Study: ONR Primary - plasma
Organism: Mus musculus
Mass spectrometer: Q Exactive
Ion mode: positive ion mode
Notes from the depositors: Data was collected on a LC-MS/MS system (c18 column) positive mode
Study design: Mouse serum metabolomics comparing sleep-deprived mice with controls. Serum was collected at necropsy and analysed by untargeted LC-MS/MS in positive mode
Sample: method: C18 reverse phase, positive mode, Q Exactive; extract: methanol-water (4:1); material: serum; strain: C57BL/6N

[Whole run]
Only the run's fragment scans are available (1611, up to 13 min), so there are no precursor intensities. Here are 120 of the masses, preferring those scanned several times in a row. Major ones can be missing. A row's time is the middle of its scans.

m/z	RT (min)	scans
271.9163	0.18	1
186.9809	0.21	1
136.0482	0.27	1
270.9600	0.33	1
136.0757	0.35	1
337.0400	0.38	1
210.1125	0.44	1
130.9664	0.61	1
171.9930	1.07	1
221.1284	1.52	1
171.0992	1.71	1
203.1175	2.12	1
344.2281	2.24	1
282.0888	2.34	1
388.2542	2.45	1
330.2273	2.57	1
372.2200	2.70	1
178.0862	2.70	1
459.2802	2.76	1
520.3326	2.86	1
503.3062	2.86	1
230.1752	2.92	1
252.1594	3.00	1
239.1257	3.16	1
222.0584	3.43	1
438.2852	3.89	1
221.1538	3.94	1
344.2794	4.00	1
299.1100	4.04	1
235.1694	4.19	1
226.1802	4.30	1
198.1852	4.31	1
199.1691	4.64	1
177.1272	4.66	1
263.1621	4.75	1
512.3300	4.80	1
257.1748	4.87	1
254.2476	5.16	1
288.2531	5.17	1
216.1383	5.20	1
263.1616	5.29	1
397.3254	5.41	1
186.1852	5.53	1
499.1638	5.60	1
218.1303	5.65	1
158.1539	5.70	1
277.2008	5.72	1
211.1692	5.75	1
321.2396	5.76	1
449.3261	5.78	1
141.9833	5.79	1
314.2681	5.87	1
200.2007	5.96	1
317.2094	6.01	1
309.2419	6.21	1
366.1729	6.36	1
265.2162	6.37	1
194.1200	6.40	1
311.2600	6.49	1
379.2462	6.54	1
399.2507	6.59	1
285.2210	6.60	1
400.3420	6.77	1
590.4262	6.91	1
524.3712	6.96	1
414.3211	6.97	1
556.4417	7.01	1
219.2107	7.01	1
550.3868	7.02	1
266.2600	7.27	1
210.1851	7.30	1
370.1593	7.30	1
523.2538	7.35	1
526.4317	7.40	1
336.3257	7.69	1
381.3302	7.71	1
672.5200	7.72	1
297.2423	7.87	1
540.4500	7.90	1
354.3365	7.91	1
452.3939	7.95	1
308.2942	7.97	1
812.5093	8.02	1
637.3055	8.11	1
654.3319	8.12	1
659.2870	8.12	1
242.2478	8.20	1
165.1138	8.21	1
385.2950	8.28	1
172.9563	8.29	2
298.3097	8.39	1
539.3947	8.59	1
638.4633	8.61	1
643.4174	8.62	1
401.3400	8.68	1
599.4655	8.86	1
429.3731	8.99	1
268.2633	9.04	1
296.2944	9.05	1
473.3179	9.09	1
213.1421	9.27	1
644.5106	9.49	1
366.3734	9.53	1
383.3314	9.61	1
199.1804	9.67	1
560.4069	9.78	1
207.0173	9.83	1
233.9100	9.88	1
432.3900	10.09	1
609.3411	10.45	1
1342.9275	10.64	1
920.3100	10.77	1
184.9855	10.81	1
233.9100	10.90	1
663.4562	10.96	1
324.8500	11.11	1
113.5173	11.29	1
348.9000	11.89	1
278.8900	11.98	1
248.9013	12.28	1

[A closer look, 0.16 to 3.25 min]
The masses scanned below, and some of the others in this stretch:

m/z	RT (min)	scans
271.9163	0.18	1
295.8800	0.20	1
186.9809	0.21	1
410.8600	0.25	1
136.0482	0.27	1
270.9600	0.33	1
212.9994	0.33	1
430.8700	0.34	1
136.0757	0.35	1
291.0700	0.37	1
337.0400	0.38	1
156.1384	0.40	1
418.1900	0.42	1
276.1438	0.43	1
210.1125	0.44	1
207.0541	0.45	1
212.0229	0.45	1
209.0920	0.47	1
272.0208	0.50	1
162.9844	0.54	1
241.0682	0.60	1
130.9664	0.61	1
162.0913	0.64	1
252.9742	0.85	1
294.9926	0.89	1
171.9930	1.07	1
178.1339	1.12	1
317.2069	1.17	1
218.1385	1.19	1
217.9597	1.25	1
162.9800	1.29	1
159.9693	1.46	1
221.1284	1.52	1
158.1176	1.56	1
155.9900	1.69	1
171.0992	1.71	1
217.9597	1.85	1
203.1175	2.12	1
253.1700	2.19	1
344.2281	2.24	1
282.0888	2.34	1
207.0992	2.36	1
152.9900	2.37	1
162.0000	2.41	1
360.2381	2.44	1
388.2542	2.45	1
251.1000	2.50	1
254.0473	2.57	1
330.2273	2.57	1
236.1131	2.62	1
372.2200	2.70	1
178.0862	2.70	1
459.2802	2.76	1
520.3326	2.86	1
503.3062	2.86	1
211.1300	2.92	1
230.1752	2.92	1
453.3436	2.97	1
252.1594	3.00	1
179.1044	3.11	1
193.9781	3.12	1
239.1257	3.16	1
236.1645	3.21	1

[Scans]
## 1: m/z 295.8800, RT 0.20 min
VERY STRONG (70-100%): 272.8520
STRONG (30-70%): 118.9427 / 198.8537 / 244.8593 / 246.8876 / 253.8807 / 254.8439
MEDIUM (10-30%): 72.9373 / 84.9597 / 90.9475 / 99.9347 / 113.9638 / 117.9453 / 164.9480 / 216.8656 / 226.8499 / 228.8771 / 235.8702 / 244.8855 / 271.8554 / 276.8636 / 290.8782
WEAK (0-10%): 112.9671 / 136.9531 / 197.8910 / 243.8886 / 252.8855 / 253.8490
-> Likely inorganic or metal-containing ion.

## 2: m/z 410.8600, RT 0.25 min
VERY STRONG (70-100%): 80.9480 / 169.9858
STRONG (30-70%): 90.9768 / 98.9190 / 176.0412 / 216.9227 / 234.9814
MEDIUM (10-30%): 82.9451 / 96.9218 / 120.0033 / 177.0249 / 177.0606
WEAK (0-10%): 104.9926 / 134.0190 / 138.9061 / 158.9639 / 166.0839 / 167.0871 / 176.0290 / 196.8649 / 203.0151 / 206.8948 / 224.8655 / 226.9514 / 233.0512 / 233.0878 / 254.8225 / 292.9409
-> Likely inorganic or metal-containing ion.

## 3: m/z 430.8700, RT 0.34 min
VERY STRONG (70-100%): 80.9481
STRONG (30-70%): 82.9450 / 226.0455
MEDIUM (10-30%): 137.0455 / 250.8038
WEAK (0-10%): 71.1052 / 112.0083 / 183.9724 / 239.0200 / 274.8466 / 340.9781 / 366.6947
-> Likely inorganic or metal-containing ion.

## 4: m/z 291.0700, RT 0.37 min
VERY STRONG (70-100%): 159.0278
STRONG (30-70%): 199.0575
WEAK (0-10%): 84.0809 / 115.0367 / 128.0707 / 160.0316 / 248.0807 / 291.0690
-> Likely formula C10H12N4O5 ([M+Na]+, ion C10H12N4NaO5+).
Assigned peaks:
  291.0690 C10H12N4NaO5+ precursor
  159.0278 C5H4N4NaO+
  128.0707 C6H10NO2+
  115.0367 C3H8NaO3+
  84.0809 C5H10N+
Candidates for C10H12N4O5 [M+Na]+, with the chance of each:
  Inosine, O=c1nc[nH]c2c1ncn2C1OC(CO)C(O)C1O: 0.33
  O=c1ncn(C2OC(CO)C(O)C2O)c2nc[nH]c12: 0.04
  O=c1nc2nc[nH]c2cn1C1OC(CO)C(O)C1O: 0.03
  none of these: 0.60

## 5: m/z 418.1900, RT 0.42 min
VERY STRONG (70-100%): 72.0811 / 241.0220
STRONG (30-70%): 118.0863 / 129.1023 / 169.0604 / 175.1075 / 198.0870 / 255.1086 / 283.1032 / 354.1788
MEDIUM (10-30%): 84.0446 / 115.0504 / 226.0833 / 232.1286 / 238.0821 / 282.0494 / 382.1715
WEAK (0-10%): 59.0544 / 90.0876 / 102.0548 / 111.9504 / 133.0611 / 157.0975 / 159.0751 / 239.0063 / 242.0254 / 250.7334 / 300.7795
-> Fragments with one fitting formula: 169.0604 C7H9N2O3+, 157.0975 C7H13N2O2+, 129.1023 C6H13N2O+, 118.0863 C5H12NO2+, 115.0504 C4H7N2O2+, 102.0548 C4H8NO2+, 84.0446 C4H6NO+, 72.0811 C4H10N+.

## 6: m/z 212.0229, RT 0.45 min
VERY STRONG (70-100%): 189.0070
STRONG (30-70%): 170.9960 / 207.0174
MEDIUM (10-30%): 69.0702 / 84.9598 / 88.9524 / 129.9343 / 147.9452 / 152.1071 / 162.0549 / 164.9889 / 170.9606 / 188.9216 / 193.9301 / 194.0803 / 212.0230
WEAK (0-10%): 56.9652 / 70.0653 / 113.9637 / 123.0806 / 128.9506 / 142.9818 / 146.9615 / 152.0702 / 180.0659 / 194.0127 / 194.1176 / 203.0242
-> Fragments with one fitting formula: 70.0653 C4H8N+.

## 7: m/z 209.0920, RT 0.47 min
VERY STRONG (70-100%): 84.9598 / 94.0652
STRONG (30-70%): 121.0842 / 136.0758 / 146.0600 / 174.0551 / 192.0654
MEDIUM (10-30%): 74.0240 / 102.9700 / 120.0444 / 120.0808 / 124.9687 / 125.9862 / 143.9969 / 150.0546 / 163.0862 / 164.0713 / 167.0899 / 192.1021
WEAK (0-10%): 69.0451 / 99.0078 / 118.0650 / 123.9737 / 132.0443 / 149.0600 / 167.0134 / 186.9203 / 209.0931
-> Tentatively Kynurenine, Nc1ccccc1C(=O)CC(N)C(=O)O (C10H12N2O3, [M+H]+).
Assigned peaks:
  209.0931 C10H13N2O3+ precursor
  192.0654 C10H10NO3+ (loss of NH3)
  174.0551 C10H8NO2+ (loss of H2O + NH3)
  164.0713 C9H10NO2+ (loss of CH3NO)
  163.0862 C9H11N2O+ (loss of CH2O2)
  150.0546 C8H8NO2+ (loss of C2H5NO)
  149.0600 C9H9O2+ (loss of CH4N2O)
  146.0600 C9H8NO+ (loss of CH5NO2)
  136.0758 C8H10NO+ (loss of C2H3NO2)
  132.0443 C8H6NO+ (loss of C2H7NO2)
  120.0808 C8H10N+ (loss of C2H3NO3)
  120.0444 C7H6NO+ (loss of C3H7NO2)
  118.0650 C8H8N+ (loss of C2H5NO3)
  99.0078 C4H3O3+
  94.0652 C6H8N+
  74.0240 C2H4NO2+
  69.0451 C3H5N2+
Candidates for C10H12N2O3 [M+H]+, with the chance of each:
  Kynurenine, Nc1ccccc1C(=O)CC(N)C(=O)O: 0.56
  none of these: 0.44

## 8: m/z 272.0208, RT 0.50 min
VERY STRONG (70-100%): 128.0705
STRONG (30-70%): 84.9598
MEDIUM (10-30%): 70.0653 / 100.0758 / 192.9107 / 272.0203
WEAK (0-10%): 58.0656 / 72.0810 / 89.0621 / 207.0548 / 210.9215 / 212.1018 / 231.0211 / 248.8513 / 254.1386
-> Fragments with one fitting formula: 70.0653 C4H8N+, 58.0656 C3H8N+.

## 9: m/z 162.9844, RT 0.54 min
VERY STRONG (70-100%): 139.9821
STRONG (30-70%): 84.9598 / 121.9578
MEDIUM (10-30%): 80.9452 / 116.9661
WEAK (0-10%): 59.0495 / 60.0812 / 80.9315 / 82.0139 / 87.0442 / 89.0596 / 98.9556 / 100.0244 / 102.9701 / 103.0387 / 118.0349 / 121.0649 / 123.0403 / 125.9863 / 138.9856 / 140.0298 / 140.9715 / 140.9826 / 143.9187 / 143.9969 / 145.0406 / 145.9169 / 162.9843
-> Likely inorganic or metal-containing ion.

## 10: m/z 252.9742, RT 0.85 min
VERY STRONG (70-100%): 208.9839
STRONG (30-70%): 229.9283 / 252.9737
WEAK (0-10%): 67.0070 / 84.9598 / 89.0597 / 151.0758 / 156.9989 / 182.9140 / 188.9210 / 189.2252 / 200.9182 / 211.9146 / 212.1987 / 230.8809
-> Likely inorganic or metal-containing ion.

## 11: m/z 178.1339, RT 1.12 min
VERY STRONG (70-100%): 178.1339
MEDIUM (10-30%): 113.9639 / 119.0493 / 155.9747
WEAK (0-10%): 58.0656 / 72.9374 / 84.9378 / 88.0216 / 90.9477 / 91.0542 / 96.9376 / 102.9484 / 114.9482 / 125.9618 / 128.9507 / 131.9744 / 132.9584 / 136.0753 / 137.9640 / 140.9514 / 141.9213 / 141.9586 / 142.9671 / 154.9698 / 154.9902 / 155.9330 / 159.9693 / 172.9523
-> Tentative composition C10H16N3+. The call may need more than this one scan.

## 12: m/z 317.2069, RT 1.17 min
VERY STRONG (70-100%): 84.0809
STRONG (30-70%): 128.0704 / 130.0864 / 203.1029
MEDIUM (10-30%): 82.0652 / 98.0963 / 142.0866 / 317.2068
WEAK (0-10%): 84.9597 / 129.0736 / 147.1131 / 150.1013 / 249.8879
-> Likely formula C15H28N2O5 ([M+H]+, ion C15H29N2O5+). Class: Carboxylic acids and derivatives.
Assigned peaks:
  317.2068 C15H29N2O5+ precursor
  203.1029 C8H15N2O4+
  147.1131 C6H15N2O2+
  142.0866 C7H12NO2+
  130.0864 C6H12NO2+
  128.0704 C6H10NO2+
  98.0963 C6H12N+
  84.0809 C5H10N+
  82.0652 C5H8N+

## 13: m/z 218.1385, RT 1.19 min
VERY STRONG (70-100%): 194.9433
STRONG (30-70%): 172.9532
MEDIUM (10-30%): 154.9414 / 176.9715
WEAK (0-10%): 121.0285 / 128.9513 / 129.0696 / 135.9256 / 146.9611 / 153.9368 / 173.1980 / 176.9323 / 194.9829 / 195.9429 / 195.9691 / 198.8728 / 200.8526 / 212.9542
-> Tentative composition C10H20NO4+. The call may need more than this one scan. Some main peaks are unassigned, so the spectrum may be mixed.

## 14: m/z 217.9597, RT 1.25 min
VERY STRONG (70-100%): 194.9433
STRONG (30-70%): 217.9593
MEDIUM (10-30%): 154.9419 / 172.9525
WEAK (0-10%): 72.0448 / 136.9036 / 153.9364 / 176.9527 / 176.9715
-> Likely inorganic or metal-containing ion.

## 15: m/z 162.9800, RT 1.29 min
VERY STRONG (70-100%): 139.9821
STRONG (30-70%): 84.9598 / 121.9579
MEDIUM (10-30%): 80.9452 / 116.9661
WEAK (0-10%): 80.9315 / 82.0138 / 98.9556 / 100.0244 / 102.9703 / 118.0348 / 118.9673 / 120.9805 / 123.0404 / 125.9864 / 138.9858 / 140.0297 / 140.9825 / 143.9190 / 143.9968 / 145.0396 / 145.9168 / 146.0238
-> Likely inorganic or metal-containing ion.

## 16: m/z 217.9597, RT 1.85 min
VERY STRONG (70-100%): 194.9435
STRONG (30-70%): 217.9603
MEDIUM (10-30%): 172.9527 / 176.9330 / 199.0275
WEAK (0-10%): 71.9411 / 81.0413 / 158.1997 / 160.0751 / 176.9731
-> Likely inorganic or metal-containing ion.

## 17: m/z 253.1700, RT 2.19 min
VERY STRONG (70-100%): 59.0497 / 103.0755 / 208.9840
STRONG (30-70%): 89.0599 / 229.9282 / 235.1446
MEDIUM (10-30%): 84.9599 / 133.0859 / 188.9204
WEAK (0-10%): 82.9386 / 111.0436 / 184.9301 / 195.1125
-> Fragments with one fitting formula: 59.0497 C3H7O+.

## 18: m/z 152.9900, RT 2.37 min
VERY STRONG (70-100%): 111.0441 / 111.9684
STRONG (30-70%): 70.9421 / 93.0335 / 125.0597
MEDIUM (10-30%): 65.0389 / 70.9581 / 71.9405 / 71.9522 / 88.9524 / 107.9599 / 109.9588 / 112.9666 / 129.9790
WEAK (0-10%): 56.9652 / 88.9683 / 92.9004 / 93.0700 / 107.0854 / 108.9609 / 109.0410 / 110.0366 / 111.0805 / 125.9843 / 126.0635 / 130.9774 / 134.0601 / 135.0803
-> Likely inorganic or metal-containing ion. A better scan would help confirm this.

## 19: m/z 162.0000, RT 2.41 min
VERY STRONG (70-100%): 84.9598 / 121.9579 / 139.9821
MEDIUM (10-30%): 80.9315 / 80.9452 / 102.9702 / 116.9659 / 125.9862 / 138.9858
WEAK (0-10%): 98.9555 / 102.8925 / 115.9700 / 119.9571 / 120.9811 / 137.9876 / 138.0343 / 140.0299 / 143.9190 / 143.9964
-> Likely inorganic or metal-containing ion.

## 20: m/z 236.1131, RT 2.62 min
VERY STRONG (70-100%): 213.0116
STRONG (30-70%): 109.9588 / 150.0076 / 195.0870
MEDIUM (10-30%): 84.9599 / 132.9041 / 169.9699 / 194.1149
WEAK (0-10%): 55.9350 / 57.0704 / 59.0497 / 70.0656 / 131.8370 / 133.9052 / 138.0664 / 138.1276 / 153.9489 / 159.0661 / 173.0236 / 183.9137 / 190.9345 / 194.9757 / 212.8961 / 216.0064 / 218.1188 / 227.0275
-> Fragments with one fitting formula: 138.0664 C6H8N3O+, 70.0656 C4H8N+, 59.0497 C3H7O+, 57.0704 C4H9+.

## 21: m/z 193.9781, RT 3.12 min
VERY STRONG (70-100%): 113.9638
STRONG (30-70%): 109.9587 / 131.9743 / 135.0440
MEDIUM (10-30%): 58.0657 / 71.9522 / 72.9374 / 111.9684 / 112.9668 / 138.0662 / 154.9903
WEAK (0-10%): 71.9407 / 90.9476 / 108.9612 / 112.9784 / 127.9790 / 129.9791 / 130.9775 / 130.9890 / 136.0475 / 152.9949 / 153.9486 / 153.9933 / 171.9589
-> Likely inorganic or metal-containing ion.

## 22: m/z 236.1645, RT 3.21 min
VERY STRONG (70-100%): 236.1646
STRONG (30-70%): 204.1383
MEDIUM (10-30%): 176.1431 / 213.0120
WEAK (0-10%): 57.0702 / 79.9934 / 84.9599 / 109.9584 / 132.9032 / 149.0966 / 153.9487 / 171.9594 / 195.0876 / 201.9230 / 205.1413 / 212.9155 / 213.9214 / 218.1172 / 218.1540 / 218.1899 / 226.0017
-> Ion formula C14H22NO2+; adduct and structure open. A better scan would help confirm this.
Assigned peaks:
  236.1646 C14H22NO2+ precursor
  218.1540 C14H20NO+ (loss of H2O)
  204.1383 C13H18NO+ (loss of CH4O)
  176.1431 C12H18N+ (loss of C2H4O2)
Candidates for C14H21NO2 [M+H]+, with the chance of each:
  N,O-Didesmethyltramadol, CNCC1CCCCC1(O)c1cccc(O)c1: 0.24
  none of these: 0.76

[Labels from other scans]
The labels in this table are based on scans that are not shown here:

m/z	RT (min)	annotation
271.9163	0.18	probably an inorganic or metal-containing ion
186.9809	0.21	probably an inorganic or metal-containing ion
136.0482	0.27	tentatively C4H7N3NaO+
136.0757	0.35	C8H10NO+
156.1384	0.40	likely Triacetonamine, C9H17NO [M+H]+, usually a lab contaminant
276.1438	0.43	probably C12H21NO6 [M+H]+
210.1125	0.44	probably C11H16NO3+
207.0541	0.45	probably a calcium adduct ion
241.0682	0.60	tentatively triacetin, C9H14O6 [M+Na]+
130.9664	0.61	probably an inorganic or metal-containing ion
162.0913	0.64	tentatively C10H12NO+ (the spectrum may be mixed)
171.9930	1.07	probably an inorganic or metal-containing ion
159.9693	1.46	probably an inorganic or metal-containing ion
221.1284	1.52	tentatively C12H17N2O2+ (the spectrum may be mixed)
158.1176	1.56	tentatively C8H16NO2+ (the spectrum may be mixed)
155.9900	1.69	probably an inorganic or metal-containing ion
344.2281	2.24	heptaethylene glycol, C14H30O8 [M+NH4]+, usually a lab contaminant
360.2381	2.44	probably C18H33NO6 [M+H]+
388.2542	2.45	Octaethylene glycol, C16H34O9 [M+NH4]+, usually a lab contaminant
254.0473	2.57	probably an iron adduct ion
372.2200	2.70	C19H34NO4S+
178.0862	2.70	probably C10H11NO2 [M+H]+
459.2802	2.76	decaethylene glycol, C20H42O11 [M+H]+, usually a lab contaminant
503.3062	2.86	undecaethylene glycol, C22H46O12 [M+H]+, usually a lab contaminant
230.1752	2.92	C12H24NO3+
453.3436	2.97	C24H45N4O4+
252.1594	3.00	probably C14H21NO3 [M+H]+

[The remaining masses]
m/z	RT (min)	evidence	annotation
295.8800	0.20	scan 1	probably an inorganic or metal-containing ion
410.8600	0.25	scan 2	probably an inorganic or metal-containing ion
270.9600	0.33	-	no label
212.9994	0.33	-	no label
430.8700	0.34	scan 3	probably an inorganic or metal-containing ion
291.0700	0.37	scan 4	probably C10H12N4O5 [M+Na]+
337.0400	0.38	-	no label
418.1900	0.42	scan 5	no label
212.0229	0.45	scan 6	no label
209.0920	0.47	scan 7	tentatively Kynurenine, C10H12N2O3 [M+H]+
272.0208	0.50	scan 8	no label
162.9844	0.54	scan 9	probably an inorganic or metal-containing ion
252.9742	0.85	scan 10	probably an inorganic or metal-containing ion
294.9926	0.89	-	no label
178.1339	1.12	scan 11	tentatively C10H16N3+
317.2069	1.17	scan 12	probably C15H28N2O5 [M+H]+
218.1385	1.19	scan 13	tentatively C10H20NO4+ (the spectrum may be mixed)
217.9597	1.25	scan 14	probably an inorganic or metal-containing ion
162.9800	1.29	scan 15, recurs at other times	probably an inorganic or metal-containing ion (perhaps background, or a peak's tail)
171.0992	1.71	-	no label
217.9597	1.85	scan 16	probably an inorganic or metal-containing ion
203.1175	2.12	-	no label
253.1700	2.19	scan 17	no label
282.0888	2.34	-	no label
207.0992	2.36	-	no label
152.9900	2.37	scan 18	probably an inorganic or metal-containing ion
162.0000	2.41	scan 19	probably an inorganic or metal-containing ion
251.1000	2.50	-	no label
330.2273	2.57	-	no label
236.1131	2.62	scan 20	no label
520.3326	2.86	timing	probably [M+NH4]+ of the molecule that gives 503.3062 (undecaethylene glycol), usually a lab contaminant
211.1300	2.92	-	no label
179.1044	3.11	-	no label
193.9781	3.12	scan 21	probably an inorganic or metal-containing ion
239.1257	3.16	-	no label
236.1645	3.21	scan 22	probably C14H22NO2+

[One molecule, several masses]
- At 2.86 min, 2 masses probably come from one molecule, undecaethylene glycol (C22H46O12), usually a lab contaminant: 503.3062 [M+H]+ and 520.3326 [M+NH4]+.